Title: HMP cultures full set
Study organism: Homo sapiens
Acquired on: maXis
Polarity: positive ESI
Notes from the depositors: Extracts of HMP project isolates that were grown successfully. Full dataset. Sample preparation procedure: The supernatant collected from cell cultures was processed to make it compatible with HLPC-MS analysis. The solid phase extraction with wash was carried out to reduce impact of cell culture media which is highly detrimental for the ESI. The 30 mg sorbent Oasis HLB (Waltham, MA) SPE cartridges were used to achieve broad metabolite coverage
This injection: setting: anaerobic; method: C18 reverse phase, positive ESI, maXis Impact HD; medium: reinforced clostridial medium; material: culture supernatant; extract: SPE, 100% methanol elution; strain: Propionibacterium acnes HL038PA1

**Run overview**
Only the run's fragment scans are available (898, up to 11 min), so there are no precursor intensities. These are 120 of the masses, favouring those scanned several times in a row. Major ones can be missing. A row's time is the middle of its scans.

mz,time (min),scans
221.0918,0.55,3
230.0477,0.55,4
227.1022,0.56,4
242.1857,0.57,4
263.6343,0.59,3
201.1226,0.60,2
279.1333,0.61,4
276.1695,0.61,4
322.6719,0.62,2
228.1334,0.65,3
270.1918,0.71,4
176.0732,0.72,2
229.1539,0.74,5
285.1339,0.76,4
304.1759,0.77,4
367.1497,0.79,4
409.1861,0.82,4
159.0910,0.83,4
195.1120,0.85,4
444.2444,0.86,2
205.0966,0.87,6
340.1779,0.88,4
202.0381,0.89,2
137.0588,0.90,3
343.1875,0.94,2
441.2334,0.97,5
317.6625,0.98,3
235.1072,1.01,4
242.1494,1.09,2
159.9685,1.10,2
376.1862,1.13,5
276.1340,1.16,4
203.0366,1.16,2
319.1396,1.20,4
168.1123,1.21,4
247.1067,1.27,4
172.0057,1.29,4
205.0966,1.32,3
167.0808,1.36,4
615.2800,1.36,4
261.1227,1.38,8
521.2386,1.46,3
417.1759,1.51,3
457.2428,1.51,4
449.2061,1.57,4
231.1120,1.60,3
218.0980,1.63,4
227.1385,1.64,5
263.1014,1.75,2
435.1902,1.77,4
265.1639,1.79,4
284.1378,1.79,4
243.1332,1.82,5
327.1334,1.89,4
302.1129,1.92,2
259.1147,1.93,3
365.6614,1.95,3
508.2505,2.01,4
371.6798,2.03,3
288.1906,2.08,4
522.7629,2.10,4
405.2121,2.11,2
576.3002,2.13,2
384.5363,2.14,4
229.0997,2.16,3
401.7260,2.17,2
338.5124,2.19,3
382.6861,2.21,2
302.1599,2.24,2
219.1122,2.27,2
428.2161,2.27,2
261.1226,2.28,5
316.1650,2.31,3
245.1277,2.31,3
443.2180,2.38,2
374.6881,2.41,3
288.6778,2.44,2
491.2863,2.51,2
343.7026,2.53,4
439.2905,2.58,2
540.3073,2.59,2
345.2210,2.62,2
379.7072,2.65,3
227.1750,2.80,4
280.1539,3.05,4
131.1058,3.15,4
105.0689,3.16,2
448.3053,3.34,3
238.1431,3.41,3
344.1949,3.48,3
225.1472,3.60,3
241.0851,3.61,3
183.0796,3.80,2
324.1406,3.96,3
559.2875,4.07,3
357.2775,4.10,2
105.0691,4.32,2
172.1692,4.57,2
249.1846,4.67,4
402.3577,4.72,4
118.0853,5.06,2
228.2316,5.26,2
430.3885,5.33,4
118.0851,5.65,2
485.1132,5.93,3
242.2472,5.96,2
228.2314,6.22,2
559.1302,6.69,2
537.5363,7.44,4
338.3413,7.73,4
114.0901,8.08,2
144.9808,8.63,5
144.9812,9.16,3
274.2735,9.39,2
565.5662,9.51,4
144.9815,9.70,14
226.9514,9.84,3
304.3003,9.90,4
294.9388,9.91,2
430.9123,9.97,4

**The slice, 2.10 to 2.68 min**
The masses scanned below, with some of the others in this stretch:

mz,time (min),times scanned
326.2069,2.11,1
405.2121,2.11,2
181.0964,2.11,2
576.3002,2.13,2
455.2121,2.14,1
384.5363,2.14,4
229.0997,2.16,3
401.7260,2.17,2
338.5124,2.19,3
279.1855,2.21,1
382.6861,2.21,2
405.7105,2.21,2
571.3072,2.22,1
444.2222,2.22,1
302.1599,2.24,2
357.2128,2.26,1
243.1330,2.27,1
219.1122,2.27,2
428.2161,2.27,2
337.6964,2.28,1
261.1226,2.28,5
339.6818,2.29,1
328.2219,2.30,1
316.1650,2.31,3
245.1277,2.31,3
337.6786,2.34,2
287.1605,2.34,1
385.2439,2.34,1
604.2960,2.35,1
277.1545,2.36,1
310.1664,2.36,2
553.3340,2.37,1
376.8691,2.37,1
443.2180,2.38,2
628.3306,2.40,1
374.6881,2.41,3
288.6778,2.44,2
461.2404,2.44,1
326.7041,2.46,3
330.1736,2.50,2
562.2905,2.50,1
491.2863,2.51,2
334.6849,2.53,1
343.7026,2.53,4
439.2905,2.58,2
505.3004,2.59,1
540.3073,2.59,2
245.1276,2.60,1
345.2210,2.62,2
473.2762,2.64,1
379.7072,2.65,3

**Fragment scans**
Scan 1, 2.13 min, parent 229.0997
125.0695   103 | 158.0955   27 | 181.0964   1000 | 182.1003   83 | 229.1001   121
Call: [M+H]+ of C10H16N2O2S; a weak lead is cyclo(methionylpropyl), CSCCC1NC(=O)C2CCCN2C1=O or something close to it.
Assigned peaks:
  125.0695: C6H9N2O+
  181.0964: C9H13N2O2+ (CH4S lost)
  229.1001: precursor

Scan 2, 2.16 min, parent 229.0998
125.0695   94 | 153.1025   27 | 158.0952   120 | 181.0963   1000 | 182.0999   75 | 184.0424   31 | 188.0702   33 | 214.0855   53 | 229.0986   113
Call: [M+H]+ of C10H16N2O2S; a weak lead is cyclo(methionylpropyl), CSCCC1NC(=O)C2CCCN2C1=O or something close to it.
Assigned peaks:
  125.0695: C6H9N2O+
  181.0963: C9H13N2O2+ (CH4S lost)
  229.0986: precursor

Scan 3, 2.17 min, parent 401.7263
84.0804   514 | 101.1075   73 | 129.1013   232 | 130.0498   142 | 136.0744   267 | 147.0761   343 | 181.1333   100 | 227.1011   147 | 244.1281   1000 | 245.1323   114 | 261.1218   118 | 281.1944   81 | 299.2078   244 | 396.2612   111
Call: Fragments with one fitting formula: 130.0498 C5H8NO3+, 101.1075 C5H13N2+, 84.0804 C5H10N+.

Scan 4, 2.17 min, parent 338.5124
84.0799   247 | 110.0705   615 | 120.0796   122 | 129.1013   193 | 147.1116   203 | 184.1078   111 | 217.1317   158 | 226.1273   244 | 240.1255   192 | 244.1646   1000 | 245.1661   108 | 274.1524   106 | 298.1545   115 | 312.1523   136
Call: Fragments with one fitting formula: 84.0799 C5H10N+.

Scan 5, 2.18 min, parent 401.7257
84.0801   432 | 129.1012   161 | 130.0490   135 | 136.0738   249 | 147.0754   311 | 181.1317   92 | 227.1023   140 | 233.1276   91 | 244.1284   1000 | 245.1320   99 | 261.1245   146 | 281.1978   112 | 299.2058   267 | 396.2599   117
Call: Fragments with one fitting formula: 147.0754 C5H11N2O3+, 130.0490 C5H8NO3+, 84.0801 C5H10N+.

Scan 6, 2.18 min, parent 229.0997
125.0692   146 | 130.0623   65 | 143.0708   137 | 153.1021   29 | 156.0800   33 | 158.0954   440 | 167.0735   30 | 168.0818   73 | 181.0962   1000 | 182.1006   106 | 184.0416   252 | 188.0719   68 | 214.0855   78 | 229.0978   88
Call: C10H17N2O2S+; most likely C10H16N2O2S as [M+H]+. No structure assigned. Likely class: Carboxylic acids and derivatives. A better scan would help confirm this.
Assigned peaks:
  181.0962: C9H13N2O2+ (CH4S lost)
  184.0416: C8H10NO2S+ (C2H7N lost)
  229.0978: precursor
Possible structures for C10H16N2O2S [M+H]+ (probability):
  cyclo(methionylpropyl), CSCCC1NC(=O)C2CCCN2C1=O 0.20
  something else 0.80

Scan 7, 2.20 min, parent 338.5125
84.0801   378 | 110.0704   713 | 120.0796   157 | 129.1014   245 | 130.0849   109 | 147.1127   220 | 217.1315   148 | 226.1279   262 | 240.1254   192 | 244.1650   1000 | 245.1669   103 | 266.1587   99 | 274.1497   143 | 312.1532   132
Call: Fragments with one fitting formula: 84.0801 C5H10N+.

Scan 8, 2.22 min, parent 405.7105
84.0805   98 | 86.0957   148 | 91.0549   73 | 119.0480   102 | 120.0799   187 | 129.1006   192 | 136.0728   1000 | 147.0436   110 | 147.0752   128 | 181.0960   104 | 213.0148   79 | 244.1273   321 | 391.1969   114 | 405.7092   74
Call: Fragments with one fitting formula: 147.0752 C5H11N2O3+, 91.0549 C7H7+, 86.0957 C5H12N+, 84.0805 C5H10N+.

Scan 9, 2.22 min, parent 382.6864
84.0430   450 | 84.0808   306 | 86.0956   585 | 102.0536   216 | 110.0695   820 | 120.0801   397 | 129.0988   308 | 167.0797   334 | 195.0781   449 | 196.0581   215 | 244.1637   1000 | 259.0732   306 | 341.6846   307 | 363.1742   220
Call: Fragments with one fitting formula: 120.0801 C8H10N+, 102.0536 C4H8NO2+, 86.0956 C5H12N+, 84.0808 C5H10N+.

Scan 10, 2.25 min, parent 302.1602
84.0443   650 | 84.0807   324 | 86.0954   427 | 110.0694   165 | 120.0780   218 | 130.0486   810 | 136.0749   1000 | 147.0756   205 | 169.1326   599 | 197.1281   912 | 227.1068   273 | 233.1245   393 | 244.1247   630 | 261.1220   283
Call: Fragments with one fitting formula: 86.0954 C5H12N+, 84.0807 C5H10N+, 84.0443 C4H6NO+.

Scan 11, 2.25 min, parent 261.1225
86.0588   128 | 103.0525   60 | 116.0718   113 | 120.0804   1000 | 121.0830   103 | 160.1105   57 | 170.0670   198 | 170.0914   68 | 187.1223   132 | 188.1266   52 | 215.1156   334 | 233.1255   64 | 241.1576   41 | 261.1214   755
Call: [M+H]+ of C14H16N2O3; probably cyclo(-L-Phe-D-6-Hyp), O=C1C(Cc2ccccc2)N=C(O)C2(O)CCCN12 or a near isomer. Likely class: Carboxylic acids and derivatives.
Assigned peaks:
  86.0588: C4H8NO+
  120.0804: C8H10N+
  160.1105: C11H14N+
  170.0670: C7H10N2O3+•
  187.1223: C12H15N2+ (C2H2O3 lost)
  215.1156: C13H15N2O+ (CH2O2 lost)
  261.1214: precursor

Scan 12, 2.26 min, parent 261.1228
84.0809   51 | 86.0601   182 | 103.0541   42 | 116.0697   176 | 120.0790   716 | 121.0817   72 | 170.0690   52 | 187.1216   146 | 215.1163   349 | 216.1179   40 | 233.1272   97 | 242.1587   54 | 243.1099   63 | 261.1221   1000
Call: Ion formula C14H17N2O3+; adduct and structure open.
Assigned peaks:
  84.0809: C5H10N+
  86.0601: C4H8NO+
  103.0541: C8H7+
  116.0697: C5H10NO2+
  187.1216: C12H15N2+ (C2H2O3 lost)
  215.1163: C13H15N2O+ (CH2O2 lost)
  233.1272: C13H17N2O2+ (CO lost)
  261.1221: precursor

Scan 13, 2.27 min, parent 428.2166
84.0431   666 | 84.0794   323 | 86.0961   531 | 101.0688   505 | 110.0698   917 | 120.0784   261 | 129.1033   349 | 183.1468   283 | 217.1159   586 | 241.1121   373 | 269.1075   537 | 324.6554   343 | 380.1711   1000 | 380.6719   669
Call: Fragments with one fitting formula: 86.0961 C5H12N+, 84.0794 C5H10N+.

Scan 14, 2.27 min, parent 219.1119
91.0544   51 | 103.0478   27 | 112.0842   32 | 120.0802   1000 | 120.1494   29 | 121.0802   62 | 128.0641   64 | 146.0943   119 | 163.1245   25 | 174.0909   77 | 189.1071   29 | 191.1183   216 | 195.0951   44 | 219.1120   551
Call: C12H15N2O2+; most likely C12H14N2O2 as [M+H]+. No structure assigned. A better scan would help confirm this.
Assigned peaks:
  91.0544: C7H7+
  120.0802: C8H10N+ (C4H5NO2 lost)
  174.0909: C11H12NO+ (CH3NO lost)
  191.1183: C11H15N2O+ (CO lost)
  219.1120: precursor
Possible structures for C12H14N2O2 [M+H]+ (probability):
  Cyclo(L-Phe-Ala), CC1NC(=O)C(Cc2ccccc2)NC1=O 0.47
  something else 0.53

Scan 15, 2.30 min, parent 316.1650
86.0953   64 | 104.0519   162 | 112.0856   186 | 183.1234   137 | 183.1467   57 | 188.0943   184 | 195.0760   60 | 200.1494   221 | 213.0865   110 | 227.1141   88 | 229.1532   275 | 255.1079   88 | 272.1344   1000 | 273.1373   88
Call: Fragments with one fitting formula: 86.0953 C5H12N+.

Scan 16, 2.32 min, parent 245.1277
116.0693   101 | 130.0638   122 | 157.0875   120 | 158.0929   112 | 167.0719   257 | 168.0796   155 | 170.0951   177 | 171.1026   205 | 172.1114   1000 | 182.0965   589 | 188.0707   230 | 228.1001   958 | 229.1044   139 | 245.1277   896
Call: Ion formula C14H17N2O2+; adduct and structure open.
Assigned peaks:
  116.0693: C5H10NO2+
  130.0638: C9H8N+
  157.0875: C11H11N+•
  167.0719: C12H9N+•
  168.0796: C12H10N+ (C2H7NO2 lost)
  170.0951: C12H12N+ (C2H5NO2 lost)
  171.1026: C12H13N+•
  172.1114: C12H14N+ (C2H3NO2 lost)
  182.0965: C13H12N+ (CH5NO2 lost)
  188.0707: C11H10NO2+ (C3H7N lost)
  228.1001: C14H14NO2+ (NH3 lost)
  245.1277: precursor

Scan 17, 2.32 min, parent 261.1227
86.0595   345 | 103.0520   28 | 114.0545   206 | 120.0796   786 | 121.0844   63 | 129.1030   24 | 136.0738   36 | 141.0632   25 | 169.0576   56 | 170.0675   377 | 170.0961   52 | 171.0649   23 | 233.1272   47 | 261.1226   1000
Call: Level 3: C14H16N2O3 | [M+H]+ | cyclo(Phe-4-Hyp) or isomer | OC1CC2C(=O)NC(Cc3ccccc3)C(=O)N2C1 Alternative with the same formula: cyclo(-L-Phe-D-6-Hyp) (O=C1C(Cc2ccccc2)NC(=O)C2(O)CCCN12).
Assigned peaks:
  114.0545: C5H8NO2+
  120.0796: C8H10N+
  170.0675: C7H10N2O3+•
  233.1272: C13H17N2O2+ (CO lost)
  261.1226: precursor

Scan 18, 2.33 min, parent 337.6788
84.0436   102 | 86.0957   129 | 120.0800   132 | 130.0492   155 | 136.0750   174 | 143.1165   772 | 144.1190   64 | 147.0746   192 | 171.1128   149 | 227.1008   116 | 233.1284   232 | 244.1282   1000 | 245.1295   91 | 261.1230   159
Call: Fragments with one fitting formula: 130.0492 C5H8NO3+, 120.0800 C8H10N+, 86.0957 C5H12N+.

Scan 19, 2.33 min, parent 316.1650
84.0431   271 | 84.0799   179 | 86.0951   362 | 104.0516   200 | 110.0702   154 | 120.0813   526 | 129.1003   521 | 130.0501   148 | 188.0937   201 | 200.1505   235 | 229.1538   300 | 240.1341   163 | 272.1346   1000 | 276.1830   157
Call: Fragments with one fitting formula: 130.0501 C5H8NO3+, 120.0813 C8H10N+, 86.0951 C5H12N+, 84.0799 C5H10N+.

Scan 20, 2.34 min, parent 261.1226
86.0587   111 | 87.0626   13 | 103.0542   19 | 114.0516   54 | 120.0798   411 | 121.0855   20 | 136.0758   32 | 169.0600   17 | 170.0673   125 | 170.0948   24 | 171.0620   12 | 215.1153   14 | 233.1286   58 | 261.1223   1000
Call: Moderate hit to cyclo(Phe-4-Hyp), c1ccccc1CC1NC(=O)C2CC(O)CN2C1=O; C14H16N2O3 as [M+H]+. The formula is firmer than the structure.
Assigned peaks:
  103.0542: C8H7+
  120.0798: C8H10N+
  170.0673: C7H10N2O3+•
  233.1286: C13H17N2O2+ (CO lost)
  261.1223: precursor

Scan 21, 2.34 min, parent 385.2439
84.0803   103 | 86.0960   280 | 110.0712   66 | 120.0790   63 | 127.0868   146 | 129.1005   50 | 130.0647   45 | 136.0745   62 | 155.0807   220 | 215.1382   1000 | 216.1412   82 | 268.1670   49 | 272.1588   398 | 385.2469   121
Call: C18H33N4O5+; most likely C18H32N4O5 as [M+H]+. No structure assigned.
Assigned peaks:
  84.0803: C5H10N+
  86.0960: C5H12N+
  110.0712: C5H8N3+
  127.0868: C6H11N2O+
  130.0647: C9H8N+
  136.0745: C8H10NO+
  155.0807: C7H11N2O2+
  215.1382: C10H19N2O3+
  272.1588: C12H22N3O4+
  385.2469: precursor
Possible structures for C18H32N4O5 [M+H]+ (probability):
  CCC(C)C(N)C(=O)NCC(=O)N1CCCC1C(=O)NC(C(=O)O)C(C)C (in silico) 0.11
  CC(C)CC(N)C(=O)NCC(=O)N1CCCC1C(=O)NC(C(=O)O)C(C)C (in silico) 0.11
  something else 0.78

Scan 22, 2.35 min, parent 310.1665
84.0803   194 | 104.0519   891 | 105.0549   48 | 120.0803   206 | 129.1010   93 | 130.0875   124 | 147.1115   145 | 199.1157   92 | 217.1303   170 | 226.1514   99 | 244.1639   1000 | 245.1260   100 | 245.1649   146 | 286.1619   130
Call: Fragments with one fitting formula: 120.0803 C8H10N+, 84.0803 C5H10N+.

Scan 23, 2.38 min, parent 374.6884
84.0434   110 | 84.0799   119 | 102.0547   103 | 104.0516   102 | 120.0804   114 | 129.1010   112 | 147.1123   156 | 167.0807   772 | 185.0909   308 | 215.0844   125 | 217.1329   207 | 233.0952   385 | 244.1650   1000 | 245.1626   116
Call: Fragments with one fitting formula: 120.0804 C8H10N+, 102.0547 C4H8NO2+, 84.0799 C5H10N+.

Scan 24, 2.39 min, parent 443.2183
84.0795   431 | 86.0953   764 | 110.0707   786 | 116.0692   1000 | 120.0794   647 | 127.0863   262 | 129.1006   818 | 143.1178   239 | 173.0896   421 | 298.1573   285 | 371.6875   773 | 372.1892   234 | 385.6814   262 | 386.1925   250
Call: Ion formula probably C24H31N2O6+. The call may need more than this one scan.
Assigned peaks:
  84.0795: C5H10N+
  86.0953: C5H12N+
  116.0692: C5H10NO2+
  120.0794: C8H10N+
  127.0863: C6H11N2O+
  143.1178: C7H15N2O+
  298.1573: C22H20N+
  372.1892: C22H28O5+•
  386.1925: C22H28NO5+ (C2H3NO lost)

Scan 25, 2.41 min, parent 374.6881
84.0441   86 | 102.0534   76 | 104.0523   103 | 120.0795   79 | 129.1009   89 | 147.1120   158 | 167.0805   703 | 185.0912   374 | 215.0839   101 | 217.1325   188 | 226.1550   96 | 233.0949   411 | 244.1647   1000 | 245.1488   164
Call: Fragments with one fitting formula: 147.1120 C6H15N2O2+, 102.0534 C4H8NO2+, 84.0441 C4H6NO+.

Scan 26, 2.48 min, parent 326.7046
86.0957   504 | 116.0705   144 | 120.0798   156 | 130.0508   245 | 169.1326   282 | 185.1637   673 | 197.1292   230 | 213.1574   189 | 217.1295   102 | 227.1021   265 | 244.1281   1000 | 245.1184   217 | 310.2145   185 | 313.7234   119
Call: Fragments with one fitting formula: 116.0705 C5H10NO2+, 86.0957 C5H12N+.

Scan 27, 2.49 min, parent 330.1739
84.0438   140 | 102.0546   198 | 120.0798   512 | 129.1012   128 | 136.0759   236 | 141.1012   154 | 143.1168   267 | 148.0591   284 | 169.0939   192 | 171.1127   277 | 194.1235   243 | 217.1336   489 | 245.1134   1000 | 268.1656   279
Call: Fragments with one fitting formula: 136.0759 C8H10NO+, 102.0546 C4H8NO2+, 84.0438 C4H6NO+.

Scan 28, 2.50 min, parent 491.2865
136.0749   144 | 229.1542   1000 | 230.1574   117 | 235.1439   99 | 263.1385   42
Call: Ion formula C25H39N4O6+; adduct and structure open. Likely class: Carboxylic acids and derivatives.
Assigned peaks:
  136.0749: C8H10NO+
  229.1542: C11H21N2O3+
  235.1439: C13H19N2O2+
  263.1385: C14H19N2O3+

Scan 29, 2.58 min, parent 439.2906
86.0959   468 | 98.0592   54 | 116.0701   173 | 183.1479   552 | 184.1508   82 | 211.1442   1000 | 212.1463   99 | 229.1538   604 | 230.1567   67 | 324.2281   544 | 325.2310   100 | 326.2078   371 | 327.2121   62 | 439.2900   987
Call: C22H39N4O5+; most likely C22H38N4O5 as [M+H]+. No structure assigned.
Assigned peaks:
  86.0959: C5H12N+
  98.0592: C5H8NO+
  116.0701: C5H10NO2+
  183.1479: C10H19N2O+
  211.1442: C11H19N2O2+
  229.1538: C11H21N2O3+
  324.2281: C17H30N3O3+
  326.2078: C16H28N3O4+
  439.2900: precursor
Possible structures for C22H38N4O5 [M+H]+ (probability):
  CC(C)CC(N)C(=O)N1CCCC1C(=O)NC(CC(C)C)C(=O)N1CCCC1C(=O)O (in silico) 0.07
  CCC(C)C(N)C(=O)N1CCCC1C(=O)NC(CC(C)C)C(=O)N1CCCC1C(=O)O (in silico) 0.04
  CCC(C)C(NC(=O)C1CCCN1C(=O)C(N)CC(C)C)C(=O)N1CCCC1C(=O)O (in silico) 0.03
  something else 0.86

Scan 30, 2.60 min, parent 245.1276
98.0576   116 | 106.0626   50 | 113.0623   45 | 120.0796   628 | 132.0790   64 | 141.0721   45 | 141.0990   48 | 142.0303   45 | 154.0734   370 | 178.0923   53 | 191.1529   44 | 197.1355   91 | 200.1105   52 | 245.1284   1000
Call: C14H17N2O2+; most likely C14H16N2O2 as [M+H]+. No structure assigned. Likely class: Carboxylic acids and derivatives.
Assigned peaks:
  120.0796: C8H10N+
  154.0734: C7H10N2O2+•
  245.1284: precursor
Possible structures for C14H16N2O2 [M+H]+ (probability):
  cyclo(L-Phe-D-Pro), O=C1NC(Cc2ccccc2)C(=O)N2CCCC12 0.25
  something else 0.75

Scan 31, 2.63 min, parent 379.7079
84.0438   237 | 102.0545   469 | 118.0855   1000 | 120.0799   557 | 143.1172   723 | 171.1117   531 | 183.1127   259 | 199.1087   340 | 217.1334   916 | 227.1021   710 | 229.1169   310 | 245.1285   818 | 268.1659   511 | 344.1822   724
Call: Fragments with one fitting formula: 120.0799 C8H10N+, 118.0855 C5H12NO2+, 102.0545 C4H8NO2+, 84.0438 C4H6NO+.

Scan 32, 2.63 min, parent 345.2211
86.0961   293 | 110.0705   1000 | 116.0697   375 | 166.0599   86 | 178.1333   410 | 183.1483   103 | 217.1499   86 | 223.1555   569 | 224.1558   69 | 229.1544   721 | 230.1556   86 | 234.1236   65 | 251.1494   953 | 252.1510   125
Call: Probably not a sample metabolite as such: magnesium adduct ion, MgC13H34N2O5Na+.

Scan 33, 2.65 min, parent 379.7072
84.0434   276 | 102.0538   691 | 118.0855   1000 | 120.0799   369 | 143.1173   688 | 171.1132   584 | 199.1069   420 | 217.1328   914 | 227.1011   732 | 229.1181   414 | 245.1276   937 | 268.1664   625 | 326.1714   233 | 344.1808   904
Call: Fragments with one fitting formula: 120.0799 C8H10N+, 118.0855 C5H12NO2+, 102.0538 C4H8NO2+.

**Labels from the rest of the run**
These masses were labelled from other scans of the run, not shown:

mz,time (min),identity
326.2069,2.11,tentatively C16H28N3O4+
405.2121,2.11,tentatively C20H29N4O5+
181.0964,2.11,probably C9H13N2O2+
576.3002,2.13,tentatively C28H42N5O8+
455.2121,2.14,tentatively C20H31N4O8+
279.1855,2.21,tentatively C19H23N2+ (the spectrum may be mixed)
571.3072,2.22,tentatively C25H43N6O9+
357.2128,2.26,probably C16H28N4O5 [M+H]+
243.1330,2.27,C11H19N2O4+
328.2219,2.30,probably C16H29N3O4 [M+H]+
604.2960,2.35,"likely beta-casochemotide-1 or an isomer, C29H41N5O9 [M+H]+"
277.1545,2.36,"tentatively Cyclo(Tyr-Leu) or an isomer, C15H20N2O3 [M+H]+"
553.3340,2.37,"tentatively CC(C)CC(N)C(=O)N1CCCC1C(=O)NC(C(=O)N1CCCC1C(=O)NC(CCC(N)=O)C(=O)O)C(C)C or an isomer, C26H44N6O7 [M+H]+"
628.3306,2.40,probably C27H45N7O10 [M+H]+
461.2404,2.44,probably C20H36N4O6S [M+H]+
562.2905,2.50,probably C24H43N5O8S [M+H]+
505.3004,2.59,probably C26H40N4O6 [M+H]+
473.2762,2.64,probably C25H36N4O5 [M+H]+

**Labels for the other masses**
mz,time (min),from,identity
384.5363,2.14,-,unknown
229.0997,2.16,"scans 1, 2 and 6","tentatively cyclo(methionylpropyl) or an isomer, C10H16N2O2S [M+H]+"
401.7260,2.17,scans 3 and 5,unknown
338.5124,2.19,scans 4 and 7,unknown
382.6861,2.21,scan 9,unknown
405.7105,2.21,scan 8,unknown
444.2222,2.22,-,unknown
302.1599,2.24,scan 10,unknown
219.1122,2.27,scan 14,probably C12H14N2O2 [M+H]+
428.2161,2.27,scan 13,unknown
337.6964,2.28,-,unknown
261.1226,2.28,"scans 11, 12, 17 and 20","likely cyclo(-L-Phe-D-6-Hyp) or an isomer, C14H16N2O3 [M+H]+"
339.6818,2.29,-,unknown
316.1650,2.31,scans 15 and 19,unknown
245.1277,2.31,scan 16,C14H17N2O2+
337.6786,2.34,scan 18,unknown
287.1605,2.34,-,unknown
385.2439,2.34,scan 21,probably C18H32N4O5 [M+H]+
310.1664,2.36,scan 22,unknown
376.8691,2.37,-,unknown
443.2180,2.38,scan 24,tentatively C24H31N2O6+
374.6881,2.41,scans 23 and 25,unknown
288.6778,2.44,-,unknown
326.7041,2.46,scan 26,unknown
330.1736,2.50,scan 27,unknown
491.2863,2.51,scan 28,C25H39N4O6+
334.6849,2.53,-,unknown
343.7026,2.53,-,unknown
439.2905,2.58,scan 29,probably C22H38N4O5 [M+H]+
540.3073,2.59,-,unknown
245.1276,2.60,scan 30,probably C14H16N2O2 [M+H]+
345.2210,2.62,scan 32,probably a magnesium adduct ion
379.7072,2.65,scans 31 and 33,unknown